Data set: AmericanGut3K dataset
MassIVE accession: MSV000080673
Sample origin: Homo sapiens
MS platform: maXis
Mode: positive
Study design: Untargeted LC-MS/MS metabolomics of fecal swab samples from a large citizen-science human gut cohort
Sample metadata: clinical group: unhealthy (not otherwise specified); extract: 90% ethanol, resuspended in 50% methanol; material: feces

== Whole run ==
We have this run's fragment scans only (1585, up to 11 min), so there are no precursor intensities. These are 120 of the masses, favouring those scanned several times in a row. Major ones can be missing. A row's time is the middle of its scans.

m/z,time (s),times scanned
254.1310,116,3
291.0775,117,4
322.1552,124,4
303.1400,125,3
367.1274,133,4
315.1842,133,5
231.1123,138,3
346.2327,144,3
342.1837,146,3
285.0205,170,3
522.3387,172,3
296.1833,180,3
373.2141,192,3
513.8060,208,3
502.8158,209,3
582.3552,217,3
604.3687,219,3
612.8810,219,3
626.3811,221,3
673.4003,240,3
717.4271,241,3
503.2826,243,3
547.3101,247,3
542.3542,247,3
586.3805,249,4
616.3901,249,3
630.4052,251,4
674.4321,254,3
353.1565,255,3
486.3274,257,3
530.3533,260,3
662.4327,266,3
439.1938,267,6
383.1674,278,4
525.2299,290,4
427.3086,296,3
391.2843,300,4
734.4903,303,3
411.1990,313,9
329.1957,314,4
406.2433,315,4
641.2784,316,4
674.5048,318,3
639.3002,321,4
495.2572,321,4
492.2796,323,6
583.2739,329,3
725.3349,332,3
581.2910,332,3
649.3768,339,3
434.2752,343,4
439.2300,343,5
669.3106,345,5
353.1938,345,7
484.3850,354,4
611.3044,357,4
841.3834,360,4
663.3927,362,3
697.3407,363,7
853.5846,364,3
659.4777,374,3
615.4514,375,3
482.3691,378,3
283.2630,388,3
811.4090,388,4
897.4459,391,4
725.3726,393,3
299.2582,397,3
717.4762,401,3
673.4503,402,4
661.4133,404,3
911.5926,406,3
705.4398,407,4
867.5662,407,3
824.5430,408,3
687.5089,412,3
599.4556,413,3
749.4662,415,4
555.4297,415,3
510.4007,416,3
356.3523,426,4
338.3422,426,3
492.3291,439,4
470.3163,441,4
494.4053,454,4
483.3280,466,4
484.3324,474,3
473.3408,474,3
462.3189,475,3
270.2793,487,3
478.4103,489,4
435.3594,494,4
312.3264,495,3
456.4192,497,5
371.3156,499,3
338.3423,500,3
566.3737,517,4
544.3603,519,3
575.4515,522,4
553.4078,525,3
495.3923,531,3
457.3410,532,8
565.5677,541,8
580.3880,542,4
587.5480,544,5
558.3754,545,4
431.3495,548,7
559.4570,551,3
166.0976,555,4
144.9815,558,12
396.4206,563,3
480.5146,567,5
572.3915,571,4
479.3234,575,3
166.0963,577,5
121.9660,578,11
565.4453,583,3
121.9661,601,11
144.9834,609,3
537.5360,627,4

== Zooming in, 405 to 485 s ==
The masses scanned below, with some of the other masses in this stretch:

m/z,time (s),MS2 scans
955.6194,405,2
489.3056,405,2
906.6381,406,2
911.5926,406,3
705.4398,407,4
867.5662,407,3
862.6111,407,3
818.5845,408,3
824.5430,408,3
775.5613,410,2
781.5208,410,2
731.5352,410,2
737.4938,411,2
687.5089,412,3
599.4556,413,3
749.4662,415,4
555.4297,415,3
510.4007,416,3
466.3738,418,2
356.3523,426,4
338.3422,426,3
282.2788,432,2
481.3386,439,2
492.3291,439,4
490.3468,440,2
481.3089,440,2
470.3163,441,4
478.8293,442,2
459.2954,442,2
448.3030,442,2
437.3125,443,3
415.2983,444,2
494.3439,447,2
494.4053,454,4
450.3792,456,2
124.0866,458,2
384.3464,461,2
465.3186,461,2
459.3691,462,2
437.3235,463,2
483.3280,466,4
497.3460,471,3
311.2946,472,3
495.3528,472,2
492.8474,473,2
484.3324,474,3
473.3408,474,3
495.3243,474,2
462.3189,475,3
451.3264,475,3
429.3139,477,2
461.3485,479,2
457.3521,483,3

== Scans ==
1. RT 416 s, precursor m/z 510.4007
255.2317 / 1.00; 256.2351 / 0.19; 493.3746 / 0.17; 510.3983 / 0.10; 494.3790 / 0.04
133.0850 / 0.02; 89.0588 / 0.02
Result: Tentatively CCCCCCCCCCCCCC(=O)OCCOCCOCCOCCOCCOCCO or a related isomer (C26H52O8, [M+NH4]+). (p = 0.60). Class: Fatty Acyls.
Fragment ions:
  255.2317 C16H31O2+
  493.3746 C26H53O8+ (NH3 lost)
  510.3983 precursor

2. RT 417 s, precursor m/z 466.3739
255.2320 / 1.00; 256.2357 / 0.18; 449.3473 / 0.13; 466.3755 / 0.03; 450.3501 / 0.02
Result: Tentatively CCCCCCCCCCCCCC(=O)OCCOCCOCCOCCOCCO or a related isomer (C24H48O7, [M+NH4]+). (p = 0.67). Class: Fatty Acyls.
Fragment ions:
  255.2320 C16H31O2+
  449.3473 C24H49O7+ (NH3 lost)
  466.3755 precursor

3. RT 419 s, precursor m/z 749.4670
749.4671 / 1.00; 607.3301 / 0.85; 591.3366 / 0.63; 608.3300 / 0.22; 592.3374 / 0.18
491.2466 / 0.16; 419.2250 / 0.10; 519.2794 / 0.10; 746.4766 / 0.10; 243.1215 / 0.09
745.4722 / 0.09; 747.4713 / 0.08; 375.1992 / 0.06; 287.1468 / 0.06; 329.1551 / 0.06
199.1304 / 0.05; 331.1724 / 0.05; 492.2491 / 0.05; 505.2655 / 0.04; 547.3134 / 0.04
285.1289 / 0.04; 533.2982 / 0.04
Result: Ion C36H70NaO14+, likely [M+Na]+ of C36H70O14; structure open. Another ion of the same compound would help confirm this. (p = 0.75).
Fragment ions:
  199.1304 C9H20NaO3+
  243.1215 C12H19O5+
  285.1289 C12H22NaO6+
  329.1551 C14H26NaO7+
  491.2466 C21H40NaO11+
  519.2794 C23H44NaO11+
  591.3366 C27H52NaO12+ (C9H18O2 lost)
  607.3301 C27H52NaO13+ (C9H18O lost)
  749.4671 precursor

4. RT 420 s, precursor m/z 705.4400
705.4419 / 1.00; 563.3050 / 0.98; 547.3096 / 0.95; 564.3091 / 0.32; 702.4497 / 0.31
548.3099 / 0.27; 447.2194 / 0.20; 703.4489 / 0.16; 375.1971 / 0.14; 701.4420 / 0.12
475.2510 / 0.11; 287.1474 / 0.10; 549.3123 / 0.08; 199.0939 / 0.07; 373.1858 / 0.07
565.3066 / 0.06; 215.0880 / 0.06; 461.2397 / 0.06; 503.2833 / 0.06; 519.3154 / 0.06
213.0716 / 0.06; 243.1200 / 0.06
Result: Ion C34H66NaO13+, likely [M+Na]+ of C34H66O13; structure open. (p = 0.80).
Fragment ions:
  199.0939 C8H16NaO4+
  213.0716 C8H14NaO5+
  215.0880 C8H16NaO5+
  243.1200 C10H20NaO5+
  373.1858 C18H29O8+
  447.2194 C19H36NaO10+
  475.2510 C21H40NaO10+
  503.2833 C23H44NaO10+
  547.3096 C25H48NaO11+ (C9H18O2 lost)
  563.3050 C25H48NaO12+ (C9H18O lost)
  705.4419 precursor

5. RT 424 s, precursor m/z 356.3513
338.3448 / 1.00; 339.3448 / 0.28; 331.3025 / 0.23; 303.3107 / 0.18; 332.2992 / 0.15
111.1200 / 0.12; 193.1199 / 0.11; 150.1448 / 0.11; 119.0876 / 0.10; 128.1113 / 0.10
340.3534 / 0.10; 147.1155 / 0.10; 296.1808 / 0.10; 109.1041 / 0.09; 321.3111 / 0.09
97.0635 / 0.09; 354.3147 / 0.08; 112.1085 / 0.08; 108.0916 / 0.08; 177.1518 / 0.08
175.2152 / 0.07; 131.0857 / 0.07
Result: The ion is C22H46NO2+.

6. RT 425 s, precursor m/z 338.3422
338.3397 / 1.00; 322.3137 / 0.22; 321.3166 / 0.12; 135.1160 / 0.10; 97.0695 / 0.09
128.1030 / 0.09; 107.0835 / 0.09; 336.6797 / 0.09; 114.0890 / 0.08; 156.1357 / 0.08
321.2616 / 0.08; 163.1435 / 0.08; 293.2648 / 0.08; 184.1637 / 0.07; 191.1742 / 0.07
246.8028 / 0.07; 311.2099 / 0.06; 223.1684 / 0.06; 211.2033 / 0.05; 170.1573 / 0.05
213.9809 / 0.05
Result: Tentative composition C22H44NO+.

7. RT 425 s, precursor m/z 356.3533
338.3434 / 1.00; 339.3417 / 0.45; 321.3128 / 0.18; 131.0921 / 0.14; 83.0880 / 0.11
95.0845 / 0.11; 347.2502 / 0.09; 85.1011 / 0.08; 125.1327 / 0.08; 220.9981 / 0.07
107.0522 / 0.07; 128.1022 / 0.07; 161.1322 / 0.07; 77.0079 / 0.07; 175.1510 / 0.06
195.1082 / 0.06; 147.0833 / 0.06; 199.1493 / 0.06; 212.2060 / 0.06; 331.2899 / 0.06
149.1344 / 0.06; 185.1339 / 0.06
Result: The ion is C22H46NO2+.

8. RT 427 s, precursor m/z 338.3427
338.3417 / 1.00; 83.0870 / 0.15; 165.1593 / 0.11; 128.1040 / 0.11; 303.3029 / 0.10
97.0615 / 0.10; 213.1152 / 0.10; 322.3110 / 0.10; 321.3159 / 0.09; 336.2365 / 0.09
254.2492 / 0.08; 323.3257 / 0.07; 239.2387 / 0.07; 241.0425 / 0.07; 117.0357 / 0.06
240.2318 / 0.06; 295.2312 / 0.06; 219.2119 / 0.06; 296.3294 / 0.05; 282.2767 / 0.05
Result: Tentative composition C22H44NO+.

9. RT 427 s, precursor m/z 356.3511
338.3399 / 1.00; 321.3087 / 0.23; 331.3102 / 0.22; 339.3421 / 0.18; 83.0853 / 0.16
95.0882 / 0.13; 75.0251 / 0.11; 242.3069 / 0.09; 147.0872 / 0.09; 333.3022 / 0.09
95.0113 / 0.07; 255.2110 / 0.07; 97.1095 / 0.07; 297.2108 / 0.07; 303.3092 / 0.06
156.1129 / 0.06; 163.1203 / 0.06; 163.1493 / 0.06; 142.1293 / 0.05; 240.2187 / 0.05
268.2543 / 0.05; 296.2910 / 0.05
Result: Ion C22H46NO2+, likely [M+H]+ of C22H45NO2; structure open. (p = 0.74).
Fragment ions:
  83.0853 C6H11+
  338.3399 C22H44NO+ (H2O lost)

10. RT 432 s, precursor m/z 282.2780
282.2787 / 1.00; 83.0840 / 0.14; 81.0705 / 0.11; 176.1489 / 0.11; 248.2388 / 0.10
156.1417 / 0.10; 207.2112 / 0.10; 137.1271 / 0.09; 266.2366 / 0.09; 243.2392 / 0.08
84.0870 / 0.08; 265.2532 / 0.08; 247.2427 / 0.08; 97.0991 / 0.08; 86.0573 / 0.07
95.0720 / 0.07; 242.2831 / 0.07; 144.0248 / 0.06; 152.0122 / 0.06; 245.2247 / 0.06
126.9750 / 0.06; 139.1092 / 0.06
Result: Tentative composition C18H36NO+.

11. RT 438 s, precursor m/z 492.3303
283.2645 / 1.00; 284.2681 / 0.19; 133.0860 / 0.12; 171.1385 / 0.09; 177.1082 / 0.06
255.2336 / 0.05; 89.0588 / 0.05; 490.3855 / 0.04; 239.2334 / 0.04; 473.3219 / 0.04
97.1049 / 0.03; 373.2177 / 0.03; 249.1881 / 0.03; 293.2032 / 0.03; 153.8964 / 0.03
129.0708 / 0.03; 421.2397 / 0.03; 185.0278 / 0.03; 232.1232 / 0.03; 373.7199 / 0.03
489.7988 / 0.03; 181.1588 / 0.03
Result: Tentative composition C28H46NO6+. A better scan would help confirm this.

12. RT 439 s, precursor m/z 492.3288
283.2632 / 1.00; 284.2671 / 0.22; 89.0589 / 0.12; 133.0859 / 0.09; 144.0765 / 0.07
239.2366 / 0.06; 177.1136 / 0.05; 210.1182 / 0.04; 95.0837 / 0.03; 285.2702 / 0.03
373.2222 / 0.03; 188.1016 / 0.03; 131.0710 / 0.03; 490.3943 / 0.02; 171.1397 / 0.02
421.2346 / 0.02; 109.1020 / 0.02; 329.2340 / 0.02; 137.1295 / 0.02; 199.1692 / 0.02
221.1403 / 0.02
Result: Tentative composition C28H46NO6+. A better scan would help confirm this. (p = 0.69).
Fragment ions:
  239.2366 C16H31O+
  283.2632 C18H35O2+

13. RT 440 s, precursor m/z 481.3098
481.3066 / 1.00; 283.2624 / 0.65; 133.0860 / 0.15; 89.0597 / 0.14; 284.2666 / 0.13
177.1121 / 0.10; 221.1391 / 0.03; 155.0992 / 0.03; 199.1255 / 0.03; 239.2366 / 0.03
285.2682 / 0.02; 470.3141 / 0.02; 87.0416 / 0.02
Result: Low-mass fragments fit 89.0597 C4H9O2+. No formula scored well. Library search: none.

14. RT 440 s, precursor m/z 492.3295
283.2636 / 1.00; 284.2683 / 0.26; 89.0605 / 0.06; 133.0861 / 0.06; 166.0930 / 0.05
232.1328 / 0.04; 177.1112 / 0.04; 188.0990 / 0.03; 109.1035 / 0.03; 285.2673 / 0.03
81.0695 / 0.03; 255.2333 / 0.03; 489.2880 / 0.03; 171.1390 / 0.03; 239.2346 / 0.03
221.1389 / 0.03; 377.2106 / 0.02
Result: Tentative composition C28H46NO6+. A better scan would help confirm this. (p = 0.74).
Fragment ions:
  283.2636 C18H35O2+

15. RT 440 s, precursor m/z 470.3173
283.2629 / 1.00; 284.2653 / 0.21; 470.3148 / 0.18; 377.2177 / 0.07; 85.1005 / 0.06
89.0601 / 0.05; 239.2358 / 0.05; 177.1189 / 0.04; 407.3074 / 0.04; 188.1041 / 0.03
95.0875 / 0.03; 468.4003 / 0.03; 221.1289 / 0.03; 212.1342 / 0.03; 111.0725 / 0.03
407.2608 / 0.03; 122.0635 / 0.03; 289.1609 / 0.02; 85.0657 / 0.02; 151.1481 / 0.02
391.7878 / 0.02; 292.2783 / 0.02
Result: Low-mass fragments fit 89.0601 C4H9O2+, 85.1005 C6H13+. No formula scored well. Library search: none.

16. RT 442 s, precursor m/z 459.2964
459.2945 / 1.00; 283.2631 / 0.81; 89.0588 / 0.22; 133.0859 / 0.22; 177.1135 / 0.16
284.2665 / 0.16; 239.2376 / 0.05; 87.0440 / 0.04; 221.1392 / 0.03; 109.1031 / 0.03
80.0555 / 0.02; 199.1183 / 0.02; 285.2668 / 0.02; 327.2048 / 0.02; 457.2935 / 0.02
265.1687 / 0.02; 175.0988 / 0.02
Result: Tentative composition C24H43O8+. A better scan would help confirm this. (p = 0.75).
Fragment ions:
  87.0440 C4H7O2+
  89.0588 C4H9O2+
  239.2376 C16H31O+
  283.2631 C18H35O2+ (C6H8O6 lost)
  459.2945 precursor

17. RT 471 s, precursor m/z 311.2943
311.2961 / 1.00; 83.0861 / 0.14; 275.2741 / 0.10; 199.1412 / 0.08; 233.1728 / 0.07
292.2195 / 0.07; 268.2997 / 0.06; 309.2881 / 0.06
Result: Tentative composition C20H39O2+.

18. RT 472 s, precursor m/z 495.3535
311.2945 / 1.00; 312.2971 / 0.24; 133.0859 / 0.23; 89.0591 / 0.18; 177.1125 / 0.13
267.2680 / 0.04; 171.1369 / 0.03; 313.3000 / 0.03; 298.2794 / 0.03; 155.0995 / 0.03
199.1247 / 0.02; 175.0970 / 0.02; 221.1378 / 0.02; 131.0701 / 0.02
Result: Tentative composition C24H52N2O6P+. A better scan would help confirm this. (p = 0.69).
Fragment ions:
  267.2680 C18H35O+
  311.2945 C20H39O2+ (C4H13N2O4P lost)

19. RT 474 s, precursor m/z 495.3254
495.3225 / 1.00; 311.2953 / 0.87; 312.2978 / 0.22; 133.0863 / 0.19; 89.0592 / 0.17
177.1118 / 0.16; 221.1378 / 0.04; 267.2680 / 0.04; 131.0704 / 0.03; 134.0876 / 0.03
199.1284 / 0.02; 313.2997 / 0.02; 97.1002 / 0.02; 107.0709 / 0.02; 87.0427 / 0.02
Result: Low-mass fragments fit 89.0592 C4H9O2+. No formula scored well. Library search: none.

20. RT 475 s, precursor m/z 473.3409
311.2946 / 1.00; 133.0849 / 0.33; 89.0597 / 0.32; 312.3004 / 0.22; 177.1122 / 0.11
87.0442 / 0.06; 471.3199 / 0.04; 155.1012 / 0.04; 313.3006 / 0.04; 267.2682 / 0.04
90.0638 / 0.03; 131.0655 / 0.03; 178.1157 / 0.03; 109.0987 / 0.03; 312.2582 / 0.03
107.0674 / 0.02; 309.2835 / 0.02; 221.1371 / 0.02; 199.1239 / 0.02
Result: Low-mass fragments fit 89.0597 C4H9O2+, 87.0442 C4H7O2+. No formula scored well. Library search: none.

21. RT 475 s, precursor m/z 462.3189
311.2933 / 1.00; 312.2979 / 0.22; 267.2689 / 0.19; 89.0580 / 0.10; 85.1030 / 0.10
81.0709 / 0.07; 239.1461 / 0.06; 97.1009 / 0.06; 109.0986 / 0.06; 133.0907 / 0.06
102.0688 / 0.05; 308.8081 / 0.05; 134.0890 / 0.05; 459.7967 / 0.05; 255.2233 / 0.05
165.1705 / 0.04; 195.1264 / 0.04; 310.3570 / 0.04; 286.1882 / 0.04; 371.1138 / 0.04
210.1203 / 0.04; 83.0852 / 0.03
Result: Tentative composition C27H44NO5+. A better scan would help confirm this. (p = 0.82).
Fragment ions:
  97.1009 C7H13+
  267.2689 C18H35O+ (C9H9NO4 lost)
  311.2933 C20H39O2+ (C7H5NO3 lost)
Chance of each structure for C27H40O5 [M+NH4]+:
  CC1CCC2(OC1)OC1CC3C4CCC5CC(O)CCC5(C)C4C(=O)C(=O)C3(C)C1C2C: 0.10
  CC1COC2(OC3CC4C5CCC6CC(O)CCC6(C)C5CC(=O)C4(C)C3C2C)C(=O)C1: 0.07
  Nummularogenin, CC1CCC2(OC1)OC1CC3C4CCC5CC(O)C(=O)CC5(C)C4CC(=O)C3(C)C1C2C: 0.03
  other: 0.80

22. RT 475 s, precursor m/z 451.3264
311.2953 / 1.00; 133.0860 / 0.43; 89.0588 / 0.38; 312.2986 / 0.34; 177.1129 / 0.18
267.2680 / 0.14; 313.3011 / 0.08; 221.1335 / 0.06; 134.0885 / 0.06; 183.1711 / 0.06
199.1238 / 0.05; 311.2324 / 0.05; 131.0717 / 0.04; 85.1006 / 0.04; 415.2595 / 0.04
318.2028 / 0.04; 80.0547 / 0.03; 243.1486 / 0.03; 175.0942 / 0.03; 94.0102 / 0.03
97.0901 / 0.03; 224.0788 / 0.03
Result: Low-mass fragments fit 89.0588 C4H9O2+. No formula scored well. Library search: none.

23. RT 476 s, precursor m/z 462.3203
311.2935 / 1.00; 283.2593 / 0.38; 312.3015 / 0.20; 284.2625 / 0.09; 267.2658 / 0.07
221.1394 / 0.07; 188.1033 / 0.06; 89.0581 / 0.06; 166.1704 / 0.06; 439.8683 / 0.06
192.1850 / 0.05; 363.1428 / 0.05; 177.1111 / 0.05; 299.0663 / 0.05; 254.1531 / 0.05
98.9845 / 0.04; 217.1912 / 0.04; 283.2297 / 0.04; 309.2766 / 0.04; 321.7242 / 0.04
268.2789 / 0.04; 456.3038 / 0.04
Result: Tentative composition C27H44NO5+. (p = 0.82).
Fragment ions:
  254.1531 C17H20NO+
  309.2766 C20H37O2+ (C7H7NO3 lost)
  311.2935 C20H39O2+ (C7H5NO3 lost)
Chance of each structure for C27H40O5 [M+NH4]+:
  CC1COC2(OC3CC4C5CCC6CC(O)CCC6(C)C5CC(=O)C4(C)C3C2C)C(=O)C1: 0.12
  CC1CCC2(OC1)OC1CC3C4CCC5CC(O)CCC5(C)C4C(=O)C(=O)C3(C)C1C2C: 0.10
  Nummularogenin, CC1CCC2(OC1)OC1CC3C4CCC5CC(O)C(=O)CC5(C)C4CC(=O)C3(C)C1C2C: 0.09
  Kammogenin, CC1CCC2(OC1)OC1CC3C4CC=C5CC(O)C(O)CC5(C)C4CC(=O)C3(C)C1C2C: 0.06
  CC1CCC2(OC1)OC1CC3C4CCC5=CC(O)C(O)CC5(C)C4CC(=O)C3(C)C1C2C: 0.04
  other: 0.59

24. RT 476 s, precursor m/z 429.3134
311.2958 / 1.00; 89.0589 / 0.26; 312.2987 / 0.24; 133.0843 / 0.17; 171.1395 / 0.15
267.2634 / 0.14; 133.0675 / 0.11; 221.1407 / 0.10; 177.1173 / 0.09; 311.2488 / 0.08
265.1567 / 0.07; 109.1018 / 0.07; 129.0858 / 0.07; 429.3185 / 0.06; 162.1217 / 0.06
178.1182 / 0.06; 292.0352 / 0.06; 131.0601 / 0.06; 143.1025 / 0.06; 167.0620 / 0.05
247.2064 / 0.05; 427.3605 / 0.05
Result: Low-mass fragments fit 131.0601 C8H7N2+, 109.1018 C8H13+, 89.0589 C4H9O2+. No formula scored well. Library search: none.

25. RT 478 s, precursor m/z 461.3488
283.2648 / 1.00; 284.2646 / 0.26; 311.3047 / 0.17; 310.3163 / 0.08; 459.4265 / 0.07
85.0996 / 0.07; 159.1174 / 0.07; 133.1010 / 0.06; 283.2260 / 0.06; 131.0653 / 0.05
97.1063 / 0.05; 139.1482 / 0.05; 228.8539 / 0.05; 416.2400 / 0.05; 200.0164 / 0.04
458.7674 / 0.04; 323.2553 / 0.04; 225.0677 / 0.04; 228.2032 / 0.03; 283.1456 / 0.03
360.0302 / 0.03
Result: Tentative composition C25H49O7+. A better scan would help confirm this.

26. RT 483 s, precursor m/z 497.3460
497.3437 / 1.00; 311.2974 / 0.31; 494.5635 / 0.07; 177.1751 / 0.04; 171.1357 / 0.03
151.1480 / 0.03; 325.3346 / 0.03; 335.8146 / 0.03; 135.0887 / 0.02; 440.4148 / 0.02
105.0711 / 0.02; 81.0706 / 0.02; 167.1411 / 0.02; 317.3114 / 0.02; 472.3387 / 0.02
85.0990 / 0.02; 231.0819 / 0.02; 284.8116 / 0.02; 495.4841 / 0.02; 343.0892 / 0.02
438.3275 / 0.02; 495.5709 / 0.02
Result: Tentative composition C26H50NaO7+. Another ion of the same compound would help confirm this.

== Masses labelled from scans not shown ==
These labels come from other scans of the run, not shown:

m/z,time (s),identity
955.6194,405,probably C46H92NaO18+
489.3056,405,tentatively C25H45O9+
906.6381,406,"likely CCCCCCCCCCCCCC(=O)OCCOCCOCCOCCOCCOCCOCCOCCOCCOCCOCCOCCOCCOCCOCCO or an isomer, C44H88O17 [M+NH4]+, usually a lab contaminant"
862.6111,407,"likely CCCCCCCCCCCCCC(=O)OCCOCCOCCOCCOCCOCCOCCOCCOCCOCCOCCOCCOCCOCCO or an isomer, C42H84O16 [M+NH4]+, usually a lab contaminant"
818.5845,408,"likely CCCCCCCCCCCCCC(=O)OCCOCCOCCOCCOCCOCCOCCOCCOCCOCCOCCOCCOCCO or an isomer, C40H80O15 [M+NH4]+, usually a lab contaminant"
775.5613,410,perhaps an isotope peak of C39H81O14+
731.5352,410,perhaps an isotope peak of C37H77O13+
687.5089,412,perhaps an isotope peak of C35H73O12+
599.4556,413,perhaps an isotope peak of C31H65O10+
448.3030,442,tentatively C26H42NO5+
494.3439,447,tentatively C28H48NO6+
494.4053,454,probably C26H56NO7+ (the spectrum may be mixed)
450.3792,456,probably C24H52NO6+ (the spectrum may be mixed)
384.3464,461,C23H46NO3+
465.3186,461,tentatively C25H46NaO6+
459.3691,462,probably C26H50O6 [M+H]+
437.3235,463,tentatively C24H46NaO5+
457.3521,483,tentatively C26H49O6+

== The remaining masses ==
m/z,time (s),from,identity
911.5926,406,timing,"probably [M+Na]+ of the molecule that gives 906.6381 (C44H88O17), usually a lab contaminant"
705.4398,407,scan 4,probably C34H66O13 [M+Na]+
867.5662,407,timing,"probably [M+Na]+ of the molecule that gives 862.6111 (C42H84O16), usually a lab contaminant"
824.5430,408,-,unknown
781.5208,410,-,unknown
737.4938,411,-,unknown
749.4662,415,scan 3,probably C36H70O14 [M+Na]+
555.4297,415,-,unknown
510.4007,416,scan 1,"tentatively CCCCCCCCCCCCCC(=O)OCCOCCOCCOCCOCCOCCO or an isomer, C26H52O8 [M+NH4]+, usually a lab contaminant"
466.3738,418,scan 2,"tentatively CCCCCCCCCCCCCC(=O)OCCOCCOCCOCCOCCO or an isomer, C24H48O7 [M+NH4]+, usually a lab contaminant"
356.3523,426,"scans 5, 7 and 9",probably C22H45NO2 [M+H]+
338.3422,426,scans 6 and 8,tentatively C22H44NO+
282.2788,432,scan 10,tentatively C18H36NO+
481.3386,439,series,"likely a PEG-type polymer or detergent, one of a series with steps of C2H4O"
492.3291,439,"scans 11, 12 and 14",tentatively C28H46NO6+
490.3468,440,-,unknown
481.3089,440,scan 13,unknown
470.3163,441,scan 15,unknown
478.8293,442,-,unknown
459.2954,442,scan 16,tentatively C24H43O8+
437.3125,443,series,"likely a PEG-type polymer or detergent, one of a series with steps of C2H4O"
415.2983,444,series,"likely a PEG-type polymer or detergent, one of a series with steps of C2H4O"
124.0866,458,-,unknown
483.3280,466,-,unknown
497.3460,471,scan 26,tentatively C26H50NaO7+
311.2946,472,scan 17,tentatively C20H39O2+
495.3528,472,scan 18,tentatively C24H52N2O6P+
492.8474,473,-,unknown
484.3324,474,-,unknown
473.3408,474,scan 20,unknown
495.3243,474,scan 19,unknown
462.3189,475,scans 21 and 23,tentatively C27H44NO5+
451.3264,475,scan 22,unknown
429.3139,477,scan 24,unknown
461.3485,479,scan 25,tentatively C25H49O7+

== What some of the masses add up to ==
- At 406 s, 2 masses probably come from one molecule, likely CCCCCCCCCCCCCC(=O)OCCOCCOCCOCCOCCOCCOCCOCCOCCOCCOCCOCCOCCOCCOCCO or an isomer (C44H88O17), usually a lab contaminant: 906.6381 [M+NH4]+ and 911.5926 [M+Na]+.
- At 407 s, 2 masses probably come from one molecule, likely CCCCCCCCCCCCCC(=O)OCCOCCOCCOCCOCCOCCOCCOCCOCCOCCOCCOCCOCCOCCO or an isomer (C42H84O16), usually a lab contaminant: 862.6111 [M+NH4]+ and 867.5662 [M+Na]+.